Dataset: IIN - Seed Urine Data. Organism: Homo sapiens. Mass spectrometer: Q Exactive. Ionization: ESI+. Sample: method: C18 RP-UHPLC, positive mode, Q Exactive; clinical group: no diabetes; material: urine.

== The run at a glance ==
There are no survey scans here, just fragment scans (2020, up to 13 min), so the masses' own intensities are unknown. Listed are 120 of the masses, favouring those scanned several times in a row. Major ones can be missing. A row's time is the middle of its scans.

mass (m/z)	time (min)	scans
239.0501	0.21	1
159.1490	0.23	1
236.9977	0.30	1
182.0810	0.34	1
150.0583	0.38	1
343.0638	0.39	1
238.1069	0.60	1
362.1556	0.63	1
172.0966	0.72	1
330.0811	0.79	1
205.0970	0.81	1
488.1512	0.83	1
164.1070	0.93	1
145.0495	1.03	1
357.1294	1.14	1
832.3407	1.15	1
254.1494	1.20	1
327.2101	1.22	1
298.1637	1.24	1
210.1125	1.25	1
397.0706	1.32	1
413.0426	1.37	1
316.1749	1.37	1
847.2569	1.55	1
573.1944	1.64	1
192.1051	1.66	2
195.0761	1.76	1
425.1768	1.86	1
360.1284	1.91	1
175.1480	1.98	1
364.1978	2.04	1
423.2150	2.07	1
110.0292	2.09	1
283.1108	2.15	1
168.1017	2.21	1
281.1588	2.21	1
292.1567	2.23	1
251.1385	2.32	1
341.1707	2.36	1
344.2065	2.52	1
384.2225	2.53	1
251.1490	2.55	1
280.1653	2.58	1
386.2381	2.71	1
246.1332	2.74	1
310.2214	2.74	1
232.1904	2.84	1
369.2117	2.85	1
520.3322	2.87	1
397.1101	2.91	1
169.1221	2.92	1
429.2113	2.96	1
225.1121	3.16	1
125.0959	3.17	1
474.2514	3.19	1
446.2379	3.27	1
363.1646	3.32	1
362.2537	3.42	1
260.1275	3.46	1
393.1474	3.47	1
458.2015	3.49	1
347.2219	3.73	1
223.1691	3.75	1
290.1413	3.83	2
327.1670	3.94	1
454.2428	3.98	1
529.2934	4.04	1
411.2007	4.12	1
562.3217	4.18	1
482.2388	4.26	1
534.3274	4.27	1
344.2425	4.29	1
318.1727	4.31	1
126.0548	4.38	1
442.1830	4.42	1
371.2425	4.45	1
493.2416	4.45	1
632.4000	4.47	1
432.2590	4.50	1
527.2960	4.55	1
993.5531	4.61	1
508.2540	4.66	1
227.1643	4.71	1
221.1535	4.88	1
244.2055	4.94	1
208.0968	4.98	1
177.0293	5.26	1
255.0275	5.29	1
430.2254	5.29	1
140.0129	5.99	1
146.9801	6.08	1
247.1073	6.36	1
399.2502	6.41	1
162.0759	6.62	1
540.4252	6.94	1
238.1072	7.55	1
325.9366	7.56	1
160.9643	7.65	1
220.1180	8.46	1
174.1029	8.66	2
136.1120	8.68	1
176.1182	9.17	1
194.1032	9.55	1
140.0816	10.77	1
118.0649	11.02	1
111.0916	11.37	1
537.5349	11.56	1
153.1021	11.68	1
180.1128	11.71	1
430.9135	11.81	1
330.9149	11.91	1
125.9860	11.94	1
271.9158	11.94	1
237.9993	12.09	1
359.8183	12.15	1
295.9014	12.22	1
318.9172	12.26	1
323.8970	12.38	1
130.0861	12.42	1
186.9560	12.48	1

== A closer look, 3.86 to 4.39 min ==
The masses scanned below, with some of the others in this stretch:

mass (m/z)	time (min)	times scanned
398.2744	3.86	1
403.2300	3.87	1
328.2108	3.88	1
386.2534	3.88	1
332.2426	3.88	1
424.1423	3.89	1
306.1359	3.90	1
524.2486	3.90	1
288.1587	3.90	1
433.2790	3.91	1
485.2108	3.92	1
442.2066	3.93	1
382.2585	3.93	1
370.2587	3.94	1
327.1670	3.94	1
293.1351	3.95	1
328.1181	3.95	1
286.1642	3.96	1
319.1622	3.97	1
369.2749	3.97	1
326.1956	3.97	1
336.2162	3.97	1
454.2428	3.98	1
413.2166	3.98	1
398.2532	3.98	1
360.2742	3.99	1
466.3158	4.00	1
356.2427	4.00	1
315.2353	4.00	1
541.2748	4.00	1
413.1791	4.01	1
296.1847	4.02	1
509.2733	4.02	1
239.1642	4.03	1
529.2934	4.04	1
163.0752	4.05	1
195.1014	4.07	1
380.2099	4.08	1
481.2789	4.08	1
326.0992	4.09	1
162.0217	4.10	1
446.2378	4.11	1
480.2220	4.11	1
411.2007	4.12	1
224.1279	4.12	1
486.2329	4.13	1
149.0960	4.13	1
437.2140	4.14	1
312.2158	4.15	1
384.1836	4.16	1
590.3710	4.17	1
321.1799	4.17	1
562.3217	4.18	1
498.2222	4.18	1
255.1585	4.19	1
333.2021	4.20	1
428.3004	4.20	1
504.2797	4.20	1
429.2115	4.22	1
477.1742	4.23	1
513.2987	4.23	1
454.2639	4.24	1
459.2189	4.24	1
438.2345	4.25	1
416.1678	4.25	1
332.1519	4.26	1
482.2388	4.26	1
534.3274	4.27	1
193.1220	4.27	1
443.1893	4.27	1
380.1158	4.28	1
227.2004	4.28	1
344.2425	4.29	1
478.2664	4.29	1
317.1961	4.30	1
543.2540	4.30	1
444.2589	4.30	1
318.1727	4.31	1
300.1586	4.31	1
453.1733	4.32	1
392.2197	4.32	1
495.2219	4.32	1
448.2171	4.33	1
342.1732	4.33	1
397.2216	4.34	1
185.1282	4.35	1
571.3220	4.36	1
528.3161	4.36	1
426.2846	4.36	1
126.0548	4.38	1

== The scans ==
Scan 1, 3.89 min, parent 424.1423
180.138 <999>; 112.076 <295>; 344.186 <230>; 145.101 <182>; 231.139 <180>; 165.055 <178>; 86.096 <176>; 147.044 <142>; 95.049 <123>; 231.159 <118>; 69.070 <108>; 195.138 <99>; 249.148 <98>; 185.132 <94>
Mass differences fit SO3 to 344.186. Formula candidates: C20H26NO7S+, score 0.72; C16H26NO12+, score 0.19. Assuming C20H26NO7S+: assigned product ions: 344.186 C20H26NO4+, 249.148 C15H21O3+, 231.139 C15H19O2+, 195.138 C12H19O2+, 185.132 C14H17+, 180.138 C11H18NO+, 165.055 C9H9O3+, 147.044 C9H7O2+, 145.101 C11H13+, 95.049 C6H7O+, 69.070 C5H9+. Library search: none.

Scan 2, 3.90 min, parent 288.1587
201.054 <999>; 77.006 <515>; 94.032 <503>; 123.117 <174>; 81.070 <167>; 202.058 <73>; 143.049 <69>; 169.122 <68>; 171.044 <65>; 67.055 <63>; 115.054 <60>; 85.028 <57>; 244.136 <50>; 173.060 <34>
Tentative composition C17H22NO3+. (p = 0.61).
Assigned peaks: 67.055 C5H7+; 81.070 C6H9+; 85.028 C4H5O2+; 115.054 C9H7+ (loss of C8H15NO3); 123.117 C9H15+ (loss of C8H7NO3); 143.049 C10H7O+ (loss of C7H15NO2); 169.122 C10H17O2+ (loss of C7H5NO); 171.044 C11H7O2+ (loss of C6H15NO); 201.054 C12H9O3+ (loss of C5H13N)

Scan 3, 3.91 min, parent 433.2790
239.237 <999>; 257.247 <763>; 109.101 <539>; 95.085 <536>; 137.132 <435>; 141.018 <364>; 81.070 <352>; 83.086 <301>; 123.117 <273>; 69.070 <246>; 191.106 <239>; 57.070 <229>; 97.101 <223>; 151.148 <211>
Tentative composition C22H41O8+. (p = 0.60).
Assigned peaks: 57.070 C4H9+; 69.070 C5H9+; 81.070 C6H9+; 83.086 C6H11+; 95.085 C7H11+; 97.101 C7H13+; 109.101 C8H13+; 123.117 C9H15+; 137.132 C10H17+; 141.018 C6H5O4+; 151.148 C11H19+; 191.106 C12H15O2+; 239.237 C16H31O+ (loss of C6H10O7); 257.247 C16H33O2+ (loss of C6H8O6)

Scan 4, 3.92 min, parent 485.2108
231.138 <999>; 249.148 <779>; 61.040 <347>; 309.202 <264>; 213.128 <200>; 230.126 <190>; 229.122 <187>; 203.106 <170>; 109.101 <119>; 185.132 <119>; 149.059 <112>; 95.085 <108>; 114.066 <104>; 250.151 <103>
Low-mass fragments fit 114.066 C4H8N3O+, 109.101 C8H13+, 95.085 C7H11+. No confident formula. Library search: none.

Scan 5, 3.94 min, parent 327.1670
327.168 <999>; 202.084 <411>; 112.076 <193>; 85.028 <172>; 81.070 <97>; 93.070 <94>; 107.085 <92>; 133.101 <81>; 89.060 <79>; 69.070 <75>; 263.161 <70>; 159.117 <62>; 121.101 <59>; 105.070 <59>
Low-mass fragments fit 159.117 C12H15+, 133.101 C10H13+, 121.101 C9H13+, 112.076 C6H10NO+, 107.085 C8H11+, 105.070 C8H9+, 93.070 C7H9+, 89.060 C4H9O2+, 85.028 C4H5O2+, 81.070 C6H9+, 69.070 C5H9+. Often a marker: 89.060 (polyethylene glycol unit); isomers are possible. No confident formula. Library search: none.

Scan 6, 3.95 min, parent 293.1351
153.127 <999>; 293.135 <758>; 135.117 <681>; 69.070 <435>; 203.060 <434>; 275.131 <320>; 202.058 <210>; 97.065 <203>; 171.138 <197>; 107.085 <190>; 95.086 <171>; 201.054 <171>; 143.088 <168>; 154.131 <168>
Tentative composition C14H22NaO5+. Another ion of the same compound would help confirm this. (p = 0.89).
Assigned peaks: 69.070 C5H9+; 95.086 C7H11+ (loss of C7H11NaO5); 97.065 C6H9O+ (loss of C8H13NaO4); 107.085 C8H11+ (loss of C6H11NaO5); 135.117 C10H15+ (loss of C4H7NaO5); 153.127 C10H17O+ (loss of C4H5NaO4); 171.138 C10H19O2+ (loss of C4H3NaO3); 293.135 precursor

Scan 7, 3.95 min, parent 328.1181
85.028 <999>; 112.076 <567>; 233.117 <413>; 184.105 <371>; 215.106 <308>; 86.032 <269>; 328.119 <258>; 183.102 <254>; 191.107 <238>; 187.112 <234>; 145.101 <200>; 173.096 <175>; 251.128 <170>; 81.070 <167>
Formula candidates: C18H18NO5+, score 0.50. Assuming C18H18NO5+: fragment formulas: 215.106 C14H15O2+, 191.107 C12H15O2+, 187.112 C13H15O+, 173.096 C12H13O+, 145.101 C11H13+, 112.076 C6H10NO+, 85.028 C4H5O2+, 81.070 C6H9+. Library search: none.

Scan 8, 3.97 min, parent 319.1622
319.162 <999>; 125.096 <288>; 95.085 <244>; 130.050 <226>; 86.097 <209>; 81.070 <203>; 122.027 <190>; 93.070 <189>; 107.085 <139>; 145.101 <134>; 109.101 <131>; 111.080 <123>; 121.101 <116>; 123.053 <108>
Tentative composition C15H24N2NaO4+. Another ion of the same compound would help confirm this. (p = 0.74).
Assigned peaks: 81.070 C6H9+; 86.097 C5H12N+; 93.070 C7H9+; 95.085 C7H11+; 107.085 C8H11+; 109.101 C8H13+; 111.080 C7H11O+; 121.101 C9H13+ (loss of C6H11N2NaO4); 123.053 C4H8N2NaO+ (loss of C11H16O3); 125.096 C8H13O+ (loss of C7H11N2NaO3); 130.050 C5H8NO3+ (loss of C10H16NNaO); 145.101 C11H13+ (loss of C4H11N2NaO4); 319.162 precursor

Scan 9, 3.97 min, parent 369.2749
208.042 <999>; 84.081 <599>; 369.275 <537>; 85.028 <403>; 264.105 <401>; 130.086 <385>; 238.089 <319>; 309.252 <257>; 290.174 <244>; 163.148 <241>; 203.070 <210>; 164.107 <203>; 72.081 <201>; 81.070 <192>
Composition C20H37N2O4+; not identified further. A better scan would help confirm this.

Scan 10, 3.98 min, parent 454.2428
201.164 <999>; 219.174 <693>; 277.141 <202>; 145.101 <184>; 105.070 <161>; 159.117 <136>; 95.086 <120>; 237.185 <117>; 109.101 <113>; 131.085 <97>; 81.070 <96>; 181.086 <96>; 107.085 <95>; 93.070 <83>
Low-mass fragments fit 159.117 C12H15+, 145.101 C11H13+, 131.085 C10H11+, 109.101 C8H13+, 107.085 C8H11+, 105.070 C8H9+, 95.086 C7H11+, 93.070 C7H9+, 81.070 C6H9+. No confident formula. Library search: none.

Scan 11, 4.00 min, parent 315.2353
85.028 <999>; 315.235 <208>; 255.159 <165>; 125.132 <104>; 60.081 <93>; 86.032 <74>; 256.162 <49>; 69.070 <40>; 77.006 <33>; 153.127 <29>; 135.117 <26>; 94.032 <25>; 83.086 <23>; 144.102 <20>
Tentative composition C17H32NO4+. What was isolated is the M+1 isotope of that ion. (p = 0.75)

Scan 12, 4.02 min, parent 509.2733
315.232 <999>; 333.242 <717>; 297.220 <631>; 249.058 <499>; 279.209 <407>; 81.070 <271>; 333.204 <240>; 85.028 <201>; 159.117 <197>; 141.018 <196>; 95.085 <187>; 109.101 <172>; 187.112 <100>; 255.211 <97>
Tentative composition C27H41O9+. (p = 0.56).
Assigned peaks: 81.070 C6H9+; 85.028 C4H5O2+; 95.085 C7H11+; 109.101 C8H13+; 141.018 C6H5O4+; 159.117 C12H15+; 187.112 C13H15O+; 255.211 C19H27+; 297.220 C21H29O+; 315.232 C21H31O2+ (loss of C6H10O7); 333.242 C21H33O3+ (loss of C6H8O6)

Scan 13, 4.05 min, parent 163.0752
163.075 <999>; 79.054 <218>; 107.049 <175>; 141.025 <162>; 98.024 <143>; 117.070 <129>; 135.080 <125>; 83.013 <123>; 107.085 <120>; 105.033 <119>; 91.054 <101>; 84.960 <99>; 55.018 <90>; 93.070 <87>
Mass differences fit CO to 135.080, CH2O2 to 117.070. Low-mass fragments fit 135.080 C9H11O+, 117.070 C9H9+, 107.085 C8H11+, 107.049 C7H7O+, 93.070 C7H9+, 91.054 C7H7+, 83.013 C4H3O2+, 79.054 C6H7+, 55.018 C3H3O+. Often a marker: 91.054 (benzyl or tropylium); isomers are possible. No confident formula. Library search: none.

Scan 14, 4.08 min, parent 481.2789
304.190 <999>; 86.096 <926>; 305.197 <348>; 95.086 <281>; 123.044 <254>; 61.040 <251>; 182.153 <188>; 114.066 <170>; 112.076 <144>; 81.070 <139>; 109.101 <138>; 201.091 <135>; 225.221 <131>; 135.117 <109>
Low-mass fragments fit 135.117 C10H15+, 123.044 C7H7O2+, 114.066 C4H8N3O+, 112.076 C6H10NO+, 109.101 C8H13+, 95.086 C7H11+, 86.096 C5H12N+, 81.070 C6H9+. Often a marker: 86.096 (leucine or isoleucine immonium); isomers are possible. No confident formula. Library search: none.

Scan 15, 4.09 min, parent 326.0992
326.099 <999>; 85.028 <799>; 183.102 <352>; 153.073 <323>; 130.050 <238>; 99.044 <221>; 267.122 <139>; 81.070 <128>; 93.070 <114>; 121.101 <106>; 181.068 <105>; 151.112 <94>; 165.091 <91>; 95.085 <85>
Low-mass fragments fit 151.112 C10H15O+, 130.050 C5H8NO3+, 121.101 C9H13+, 99.044 C5H7O2+, 95.085 C7H11+, 93.070 C7H9+, 85.028 C4H5O2+, 81.070 C6H9+. No confident formula. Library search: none.

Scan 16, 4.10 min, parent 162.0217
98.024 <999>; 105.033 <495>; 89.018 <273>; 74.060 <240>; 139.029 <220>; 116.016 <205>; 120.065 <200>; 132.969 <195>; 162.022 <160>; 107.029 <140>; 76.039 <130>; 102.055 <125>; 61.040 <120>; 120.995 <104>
Tentative composition C5H8NO3S+. (p = 0.60).
Assigned peaks: 74.060 C3H8NO+ (loss of C2O2S); 76.039 C2H6NO2+ (loss of C3H2OS); 98.024 C4H4NO2+ (loss of CH4OS); 102.055 C4H8NO2+ (loss of COS); 116.016 C4H6NOS+ (loss of CH2O2); 120.995 C3H5O3S+ (loss of C2H3N); 162.022 precursor

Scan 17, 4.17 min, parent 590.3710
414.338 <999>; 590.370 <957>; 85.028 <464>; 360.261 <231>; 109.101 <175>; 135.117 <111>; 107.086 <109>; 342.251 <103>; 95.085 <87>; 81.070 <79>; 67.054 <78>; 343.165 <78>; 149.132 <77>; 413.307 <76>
Tentative composition C33H52NO8+. A better scan would help confirm this. (p = 0.62).
Assigned peaks: 67.054 C5H7+; 81.070 C6H9+; 85.028 C4H5O2+; 95.085 C7H11+; 107.086 C8H11+; 109.101 C8H13+; 135.117 C10H15+; 149.132 C11H17+; 414.338 C27H44NO2+ (loss of C6H8O6); 590.370 precursor

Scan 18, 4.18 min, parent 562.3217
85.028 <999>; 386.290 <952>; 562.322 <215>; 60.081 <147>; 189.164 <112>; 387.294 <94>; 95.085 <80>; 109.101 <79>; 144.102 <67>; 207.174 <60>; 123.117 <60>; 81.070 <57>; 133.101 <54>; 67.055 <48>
C27H48NO11+; most likely C27H47NO11 as [M+H]+. No structure assigned. (p = 0.81).
Assigned peaks: 60.081 C3H10N+; 67.055 C5H7+; 81.070 C6H9+; 85.028 C4H5O2+; 95.085 C7H11+; 109.101 C8H13+; 123.117 C9H15+; 133.101 C10H13+; 144.102 C7H14NO2+; 189.164 C14H21+; 207.174 C14H23O+; 386.290 C21H40NO5+ (loss of C6H8O6); 562.322 precursor

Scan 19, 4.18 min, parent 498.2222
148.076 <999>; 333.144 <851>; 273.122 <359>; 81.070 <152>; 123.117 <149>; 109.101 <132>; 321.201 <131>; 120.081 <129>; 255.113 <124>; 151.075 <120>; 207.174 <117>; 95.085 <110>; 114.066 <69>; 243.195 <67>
C26H32N3O7+; most likely C26H31N3O7 as [M+H]+. No structure assigned. (p = 0.77).
Assigned peaks: 81.070 C6H9+; 95.085 C7H11+; 109.101 C8H13+; 114.066 C4H8N3O+; 120.081 C8H10N+; 123.117 C9H15+; 148.076 C9H10NO+; 151.075 C9H11O2+; 207.174 C14H23O+; 255.113 C15H15N2O2+; 273.122 C15H17N2O3+; 333.144 C17H21N2O5+ (loss of C9H11NO2)

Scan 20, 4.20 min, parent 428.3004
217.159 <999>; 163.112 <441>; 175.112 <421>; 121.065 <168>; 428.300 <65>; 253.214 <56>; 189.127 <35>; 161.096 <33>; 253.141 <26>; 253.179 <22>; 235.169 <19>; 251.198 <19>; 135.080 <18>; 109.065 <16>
Tentative composition C23H42NO6+. A better scan would help confirm this. (p = 0.87).
Assigned peaks: 121.065 C8H9O+; 163.112 C11H15O+; 175.112 C12H15O+; 217.159 C15H21O+; 428.300 precursor

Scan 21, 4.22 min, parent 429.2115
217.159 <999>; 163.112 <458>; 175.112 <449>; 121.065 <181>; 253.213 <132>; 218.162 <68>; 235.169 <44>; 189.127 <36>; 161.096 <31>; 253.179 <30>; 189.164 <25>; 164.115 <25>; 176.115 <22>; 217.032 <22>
C21H33O9+; most likely C21H32O9 as [M+H]+. No structure assigned. (p = 0.86).
Assigned peaks: 121.065 C8H9O+; 163.112 C11H15O+; 175.112 C12H15O+; 217.159 C15H21O+; 235.169 C15H23O2+ (loss of C6H10O7)

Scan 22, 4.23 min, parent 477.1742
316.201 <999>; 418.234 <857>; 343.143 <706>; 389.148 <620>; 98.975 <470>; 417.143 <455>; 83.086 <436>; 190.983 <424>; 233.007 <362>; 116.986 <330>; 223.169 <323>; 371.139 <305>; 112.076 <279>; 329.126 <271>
Low-mass fragments fit 112.076 C6H10NO+, 83.086 C6H11+. No confident formula. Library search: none.

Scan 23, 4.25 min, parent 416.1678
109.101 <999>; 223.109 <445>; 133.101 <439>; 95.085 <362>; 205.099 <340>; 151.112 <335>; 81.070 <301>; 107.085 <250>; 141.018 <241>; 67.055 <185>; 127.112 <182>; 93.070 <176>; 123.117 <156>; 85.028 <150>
Low-mass fragments fit 151.112 C10H15O+, 133.101 C10H13+, 127.112 C8H15O+, 123.117 C9H15+, 109.101 C8H13+, 107.085 C8H11+, 95.085 C7H11+, 93.070 C7H9+, 85.028 C4H5O2+, 81.070 C6H9+, 67.055 C5H7+. Formula candidates: C20H27NNaO7+, score 0.22. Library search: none.

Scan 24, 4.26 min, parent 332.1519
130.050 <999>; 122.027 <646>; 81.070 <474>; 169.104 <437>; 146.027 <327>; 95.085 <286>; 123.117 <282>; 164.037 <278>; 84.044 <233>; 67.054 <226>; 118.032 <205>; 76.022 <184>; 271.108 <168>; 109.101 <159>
C15H26NO5S+; most likely C15H25NO5S as [M+H]+. No structure assigned. (p = 0.93).
Assigned peaks: 67.054 C5H7+; 76.022 C2H6NS+; 81.070 C6H9+; 84.044 C4H6NO+; 95.085 C7H11+; 109.101 C8H13+; 118.032 C4H8NOS+; 122.027 C3H8NO2S+; 123.117 C9H15+; 130.050 C5H8NO3+; 146.027 C5H8NO2S+ (loss of C10H18O3); 164.037 C5H10NO3S+ (loss of C10H16O2); 169.104 C10H17S+ (loss of C5H9NO5)

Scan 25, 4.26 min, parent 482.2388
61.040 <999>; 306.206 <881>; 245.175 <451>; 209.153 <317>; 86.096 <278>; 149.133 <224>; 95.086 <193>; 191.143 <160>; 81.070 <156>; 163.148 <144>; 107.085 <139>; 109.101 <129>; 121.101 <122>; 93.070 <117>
Low-mass fragments fit 163.148 C12H19+, 149.133 C11H17+, 121.101 C9H13+, 109.101 C8H13+, 107.085 C8H11+, 95.086 C7H11+, 93.070 C7H9+, 86.096 C5H12N+, 81.070 C6H9+. Often a marker: 86.096 (leucine or isoleucine immonium); isomers are possible. No confident formula. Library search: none.

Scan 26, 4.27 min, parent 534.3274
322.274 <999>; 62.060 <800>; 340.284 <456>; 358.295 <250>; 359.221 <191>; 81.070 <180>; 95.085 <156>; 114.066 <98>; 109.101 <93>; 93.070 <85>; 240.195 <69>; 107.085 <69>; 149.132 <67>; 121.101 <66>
C26H48NO10+; most likely C26H47NO10 as [M+H]+. No structure assigned. (p = 0.78).
Assigned peaks: 62.060 C2H8NO+; 81.070 C6H9+; 93.070 C7H9+; 95.085 C7H11+; 107.085 C8H11+; 109.101 C8H13+; 121.101 C9H13+; 149.132 C11H17+; 240.195 C14H26NO2+; 322.274 C20H36NO2+; 340.284 C20H38NO3+ (loss of C6H10O7); 358.295 C20H40NO4+ (loss of C6H8O6)

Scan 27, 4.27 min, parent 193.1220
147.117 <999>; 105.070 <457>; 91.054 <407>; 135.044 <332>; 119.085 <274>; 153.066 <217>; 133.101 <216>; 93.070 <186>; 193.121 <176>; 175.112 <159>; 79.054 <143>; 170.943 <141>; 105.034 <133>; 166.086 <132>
C12H17O2+; most likely C12H16O2 as [M+H]+. No structure assigned. (p = 0.80).
Assigned peaks: 79.054 C6H7+ (loss of C6H10O2); 91.054 C7H7+ (loss of C5H10O2); 93.070 C7H9+ (loss of C5H8O2); 105.034 C7H5O+ (loss of C5H12O); 105.070 C8H9+ (loss of C4H8O2); 119.085 C9H11+ (loss of C3H6O2); 133.101 C10H13+ (loss of C2H4O2); 135.044 C8H7O2+ (loss of C4H10); 147.117 C11H15+ (loss of CH2O2); 175.112 C12H15O+ (loss of H2O); 193.121 precursor

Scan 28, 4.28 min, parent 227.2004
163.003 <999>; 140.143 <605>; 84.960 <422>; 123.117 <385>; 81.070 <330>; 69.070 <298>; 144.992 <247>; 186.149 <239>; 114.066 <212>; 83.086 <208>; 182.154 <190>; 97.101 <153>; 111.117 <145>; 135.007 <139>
Low-mass fragments fit 123.117 C9H15+, 111.117 C8H15+, 97.101 C7H13+, 83.086 C6H11+, 81.070 C6H9+, 69.070 C5H9+. No confident formula. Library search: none.

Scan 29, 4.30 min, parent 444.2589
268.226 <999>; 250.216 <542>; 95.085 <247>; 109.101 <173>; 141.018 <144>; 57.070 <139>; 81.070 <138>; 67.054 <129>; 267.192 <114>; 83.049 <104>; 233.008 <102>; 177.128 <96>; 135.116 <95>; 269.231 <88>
Composition C22H38NO8+; not identified further. (p = 0.94).
Assigned peaks: 57.070 C4H9+; 67.054 C5H7+; 81.070 C6H9+; 83.049 C5H7O+; 95.085 C7H11+; 109.101 C8H13+; 135.116 C10H15+; 141.018 C6H5O4+; 177.128 C12H17O+; 250.216 C16H28NO+ (loss of C6H10O7); 268.226 C16H30NO2+ (loss of C6H8O6)

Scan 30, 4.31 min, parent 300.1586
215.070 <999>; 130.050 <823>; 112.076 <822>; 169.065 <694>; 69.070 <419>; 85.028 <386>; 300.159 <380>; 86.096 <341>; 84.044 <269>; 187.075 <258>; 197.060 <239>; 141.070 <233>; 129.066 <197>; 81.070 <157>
C18H22NO3+; most likely C18H21NO3 as [M+H]+. No structure assigned. (p = 0.92).
Assigned peaks: 69.070 C5H9+; 81.070 C6H9+; 84.044 C4H6NO+; 85.028 C4H5O2+; 86.096 C5H12N+; 112.076 C6H10NO+ (loss of C12H12O2); 130.050 C5H8NO3+ (loss of C13H14); 141.070 C11H9+ (loss of C7H13NO3); 169.065 C12H9O+ (loss of C6H13NO2); 187.075 C12H11O2+ (loss of C6H11NO); 197.060 C13H9O2+ (loss of C5H13NO); 215.070 C13H11O3+ (loss of C5H11N); 300.159 precursor
Structure candidates for C18H21NO3 [M+H]+, most likely first: 0.44 O=C(C=CC=CC=Cc1ccc(O)c(O)c1)N1CCCCC1; 0.03 O=C(CC=CC=Cc1ccc2c(c1)OCO2)N1CCCCC1; 0.53 not listed

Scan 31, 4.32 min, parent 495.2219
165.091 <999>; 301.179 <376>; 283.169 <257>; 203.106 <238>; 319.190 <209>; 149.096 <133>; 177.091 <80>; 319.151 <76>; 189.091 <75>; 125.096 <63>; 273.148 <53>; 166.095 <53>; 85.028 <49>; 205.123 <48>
Composition C25H35O10+; not identified further. (p = 0.94).
Assigned peaks: 85.028 C4H5O2+; 125.096 C8H13O+; 149.096 C10H13O+; 165.091 C10H13O2+; 177.091 C11H13O2+; 189.091 C12H13O2+; 203.106 C13H15O2+; 205.123 C13H17O2+; 273.148 C17H21O3+; 283.169 C19H23O2+; 301.179 C19H25O3+ (loss of C6H10O7); 319.190 C19H27O4+ (loss of C6H8O6)

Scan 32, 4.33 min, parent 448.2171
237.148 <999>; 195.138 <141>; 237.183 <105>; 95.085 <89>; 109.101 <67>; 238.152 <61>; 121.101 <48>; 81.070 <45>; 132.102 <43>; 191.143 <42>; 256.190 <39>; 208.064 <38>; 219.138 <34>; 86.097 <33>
C20H34NO10+; most likely C20H30O10 as [M+NH4]+. No structure assigned. (p = 0.85).
Assigned peaks: 81.070 C6H9+; 95.085 C7H11+; 109.101 C8H13+; 121.101 C9H13+; 191.143 C13H19O+; 195.138 C12H19O2+; 237.148 C14H21O3+

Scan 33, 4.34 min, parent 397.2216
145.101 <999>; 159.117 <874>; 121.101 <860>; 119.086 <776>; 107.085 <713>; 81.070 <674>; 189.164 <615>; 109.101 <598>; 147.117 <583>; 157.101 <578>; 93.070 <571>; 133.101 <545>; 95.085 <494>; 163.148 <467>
C21H33O7+; most likely C21H32O7 as [M+H]+. No structure assigned. (p = 0.84).
Assigned peaks: 81.070 C6H9+; 93.070 C7H9+; 95.085 C7H11+; 107.085 C8H11+; 109.101 C8H13+; 119.086 C9H11+; 121.101 C9H13+; 133.101 C10H13+; 145.101 C11H13+; 147.117 C11H15+; 157.101 C12H13+; 159.117 C12H15+; 163.148 C12H19+; 189.164 C14H21+

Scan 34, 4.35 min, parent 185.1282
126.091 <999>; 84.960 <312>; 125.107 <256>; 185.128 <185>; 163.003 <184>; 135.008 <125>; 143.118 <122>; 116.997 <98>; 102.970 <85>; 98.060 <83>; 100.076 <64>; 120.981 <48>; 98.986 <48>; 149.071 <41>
C9H17N2O2+; most likely C9H16N2O2 as [M+H]+. No structure assigned. (p = 0.76).
Assigned peaks: 98.060 C5H8NO+ (loss of C4H9NO); 100.076 C5H10NO+ (loss of C4H7NO); 125.107 C7H13N2+ (loss of C2H4O2); 126.091 C7H12NO+ (loss of C2H5NO); 143.118 C7H15N2O+ (loss of C2H2O); 185.128 precursor
Structure candidates for C9H16N2O2 [M+H]+, most likely first: 0.46 N-[3-(2-oxopyrrolidin-1-yl)propyl]acetamide, CC(=O)NCCCN1CCCC1=O; 0.54 not listed

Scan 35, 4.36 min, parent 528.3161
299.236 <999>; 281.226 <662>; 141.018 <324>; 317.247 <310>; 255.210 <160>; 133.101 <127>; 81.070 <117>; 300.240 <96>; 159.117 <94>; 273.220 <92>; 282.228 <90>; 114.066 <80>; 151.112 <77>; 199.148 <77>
C27H46NO9+; most likely C27H42O9 as [M+NH4]+. No structure assigned. (p = 0.99).
Assigned peaks: 81.070 C6H9+; 133.101 C10H13+; 141.018 C6H5O4+; 151.112 C10H15O+; 159.117 C12H15+; 199.148 C15H19+; 255.210 C19H27+; 281.226 C21H29+; 299.236 C21H31O+; 317.247 C21H33O2+

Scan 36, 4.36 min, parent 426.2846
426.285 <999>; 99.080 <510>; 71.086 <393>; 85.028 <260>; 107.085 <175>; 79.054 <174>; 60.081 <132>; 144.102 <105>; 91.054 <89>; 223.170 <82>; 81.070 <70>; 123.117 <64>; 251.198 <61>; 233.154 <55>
Lipid: CAR 16:3;O2 (C23H39NO6, [M+H]+). Only the carbons, unsaturation and extra oxygens of the chain are known.
Assigned peaks: 60.081 C3H10N+; 71.086 C5H11+; 79.054 C6H7+; 81.070 C6H9+; 85.028 C4H5O2+; 91.054 C7H7+; 99.080 C6H11O+; 107.085 C8H11+; 123.117 C9H15+; 144.102 C7H14NO2+; 223.170 C14H23O2+; 233.154 C15H21O2+ (loss of C8H19NO4); 426.285 precursor

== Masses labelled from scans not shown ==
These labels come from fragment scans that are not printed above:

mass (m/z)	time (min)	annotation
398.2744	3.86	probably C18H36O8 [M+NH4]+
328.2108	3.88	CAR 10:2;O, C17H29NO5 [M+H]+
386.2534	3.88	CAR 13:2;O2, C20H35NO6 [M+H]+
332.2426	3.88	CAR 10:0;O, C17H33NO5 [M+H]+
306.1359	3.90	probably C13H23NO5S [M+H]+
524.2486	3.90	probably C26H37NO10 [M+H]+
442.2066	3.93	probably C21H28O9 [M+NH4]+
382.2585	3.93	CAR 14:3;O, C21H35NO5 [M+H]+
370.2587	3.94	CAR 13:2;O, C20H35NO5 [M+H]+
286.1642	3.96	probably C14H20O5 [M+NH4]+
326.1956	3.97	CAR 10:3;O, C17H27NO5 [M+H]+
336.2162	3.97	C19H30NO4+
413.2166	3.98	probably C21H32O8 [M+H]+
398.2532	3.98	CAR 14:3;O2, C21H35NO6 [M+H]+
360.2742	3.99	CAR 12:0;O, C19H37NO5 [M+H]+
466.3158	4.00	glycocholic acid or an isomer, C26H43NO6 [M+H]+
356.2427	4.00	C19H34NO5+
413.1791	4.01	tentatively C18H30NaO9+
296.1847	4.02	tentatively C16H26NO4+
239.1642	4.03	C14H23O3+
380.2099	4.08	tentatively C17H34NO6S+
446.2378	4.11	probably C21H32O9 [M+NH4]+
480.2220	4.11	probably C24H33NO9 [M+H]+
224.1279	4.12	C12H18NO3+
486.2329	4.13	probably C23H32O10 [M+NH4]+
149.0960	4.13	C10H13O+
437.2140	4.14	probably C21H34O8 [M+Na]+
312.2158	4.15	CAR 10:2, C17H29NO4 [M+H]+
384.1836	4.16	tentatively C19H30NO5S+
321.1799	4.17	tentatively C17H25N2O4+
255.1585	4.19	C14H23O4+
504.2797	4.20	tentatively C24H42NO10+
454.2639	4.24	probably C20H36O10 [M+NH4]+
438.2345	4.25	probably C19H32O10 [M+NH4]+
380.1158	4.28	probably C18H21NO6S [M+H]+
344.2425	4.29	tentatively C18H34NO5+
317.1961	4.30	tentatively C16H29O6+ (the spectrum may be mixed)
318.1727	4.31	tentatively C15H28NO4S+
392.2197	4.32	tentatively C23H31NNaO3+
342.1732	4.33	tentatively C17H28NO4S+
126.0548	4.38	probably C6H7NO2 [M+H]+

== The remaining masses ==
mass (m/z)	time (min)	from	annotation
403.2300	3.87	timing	probably [M+Na]+ of the molecule that gives 398.2744 (C18H36O8)
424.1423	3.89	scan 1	unlabelled
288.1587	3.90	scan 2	tentatively C17H22NO3+
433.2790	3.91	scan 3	tentatively C22H41O8+
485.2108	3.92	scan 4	unlabelled
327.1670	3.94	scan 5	unlabelled
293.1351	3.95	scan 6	tentatively C14H22NaO5+
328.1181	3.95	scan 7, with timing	probably [M+Na]+ of the molecule that gives 306.1359 (C13H23NO5S)
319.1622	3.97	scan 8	tentatively C15H24N2NaO4+
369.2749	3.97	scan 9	probably C20H37N2O4+
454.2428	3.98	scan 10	unlabelled
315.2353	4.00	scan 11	perhaps an isotope peak of C17H32NO4+
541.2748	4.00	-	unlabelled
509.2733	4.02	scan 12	tentatively C27H41O9+
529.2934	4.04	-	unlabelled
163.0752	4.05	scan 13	unlabelled
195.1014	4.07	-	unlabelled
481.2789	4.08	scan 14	unlabelled
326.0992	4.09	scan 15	unlabelled
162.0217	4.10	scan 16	tentatively C5H8NO3S+
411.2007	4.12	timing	probably [M+H-H2O]+ of the molecule that gives 446.2378 (C21H32O9)
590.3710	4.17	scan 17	tentatively C33H52NO8+
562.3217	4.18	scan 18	probably C27H47NO11 [M+H]+
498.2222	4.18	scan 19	probably C26H31N3O7 [M+H]+
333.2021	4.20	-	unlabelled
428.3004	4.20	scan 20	tentatively C23H42NO6+
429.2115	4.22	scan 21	probably C21H32O9 [M+H]+
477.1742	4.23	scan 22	unlabelled
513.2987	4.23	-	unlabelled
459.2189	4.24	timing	probably [M+Na]+ of the molecule that gives 454.2639 (C20H36O10)
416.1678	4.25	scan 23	unlabelled
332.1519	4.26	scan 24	probably C15H25NO5S [M+H]+
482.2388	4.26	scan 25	unlabelled
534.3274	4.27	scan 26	probably C26H47NO10 [M+H]+
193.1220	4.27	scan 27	probably C12H16O2 [M+H]+
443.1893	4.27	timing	probably [M+Na]+ of the molecule that gives 438.2345 (C19H32O10)
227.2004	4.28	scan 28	unlabelled
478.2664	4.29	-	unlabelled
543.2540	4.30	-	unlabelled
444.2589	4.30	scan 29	C22H38NO8+
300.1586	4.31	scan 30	probably C18H21NO3 [M+H]+
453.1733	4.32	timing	probably [M+Na]+ of the molecule that gives 448.2171 (C20H30O10)
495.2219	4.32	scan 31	C25H35O10+
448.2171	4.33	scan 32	probably C20H30O10 [M+NH4]+
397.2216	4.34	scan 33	probably C21H32O7 [M+H]+
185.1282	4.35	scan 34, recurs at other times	probably C9H16N2O2 [M+H]+ (perhaps background, or a peak's tail)
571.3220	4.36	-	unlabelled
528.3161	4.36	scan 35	probably C27H42O9 [M+NH4]+
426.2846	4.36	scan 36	CAR 16:3;O2, C23H39NO6 [M+H]+

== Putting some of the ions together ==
- At 3.86 min, 2 masses probably come from one molecule, C18H36O8: 398.2744 [M+NH4]+ and 403.2300 [M+Na]+.
- At 3.90 min, 2 masses probably come from one molecule, C13H23NO5S: 306.1359 [M+H]+ and 328.1181 [M+Na]+.
- At 4.11 min, 2 masses probably come from one molecule, C21H32O9: 446.2378 [M+NH4]+ and 411.2007 [M+H-H2O]+.
- At 4.24 min, 2 masses probably come from one molecule, C20H36O10: 454.2639 [M+NH4]+ and 459.2189 [M+Na]+.
- At 4.25 min, 2 masses probably come from one molecule, C19H32O10: 438.2345 [M+NH4]+ and 443.1893 [M+Na]+.
- At 4.33 min, 2 masses probably come from one molecule, C20H30O10: 448.2171 [M+NH4]+ and 453.1733 [M+Na]+.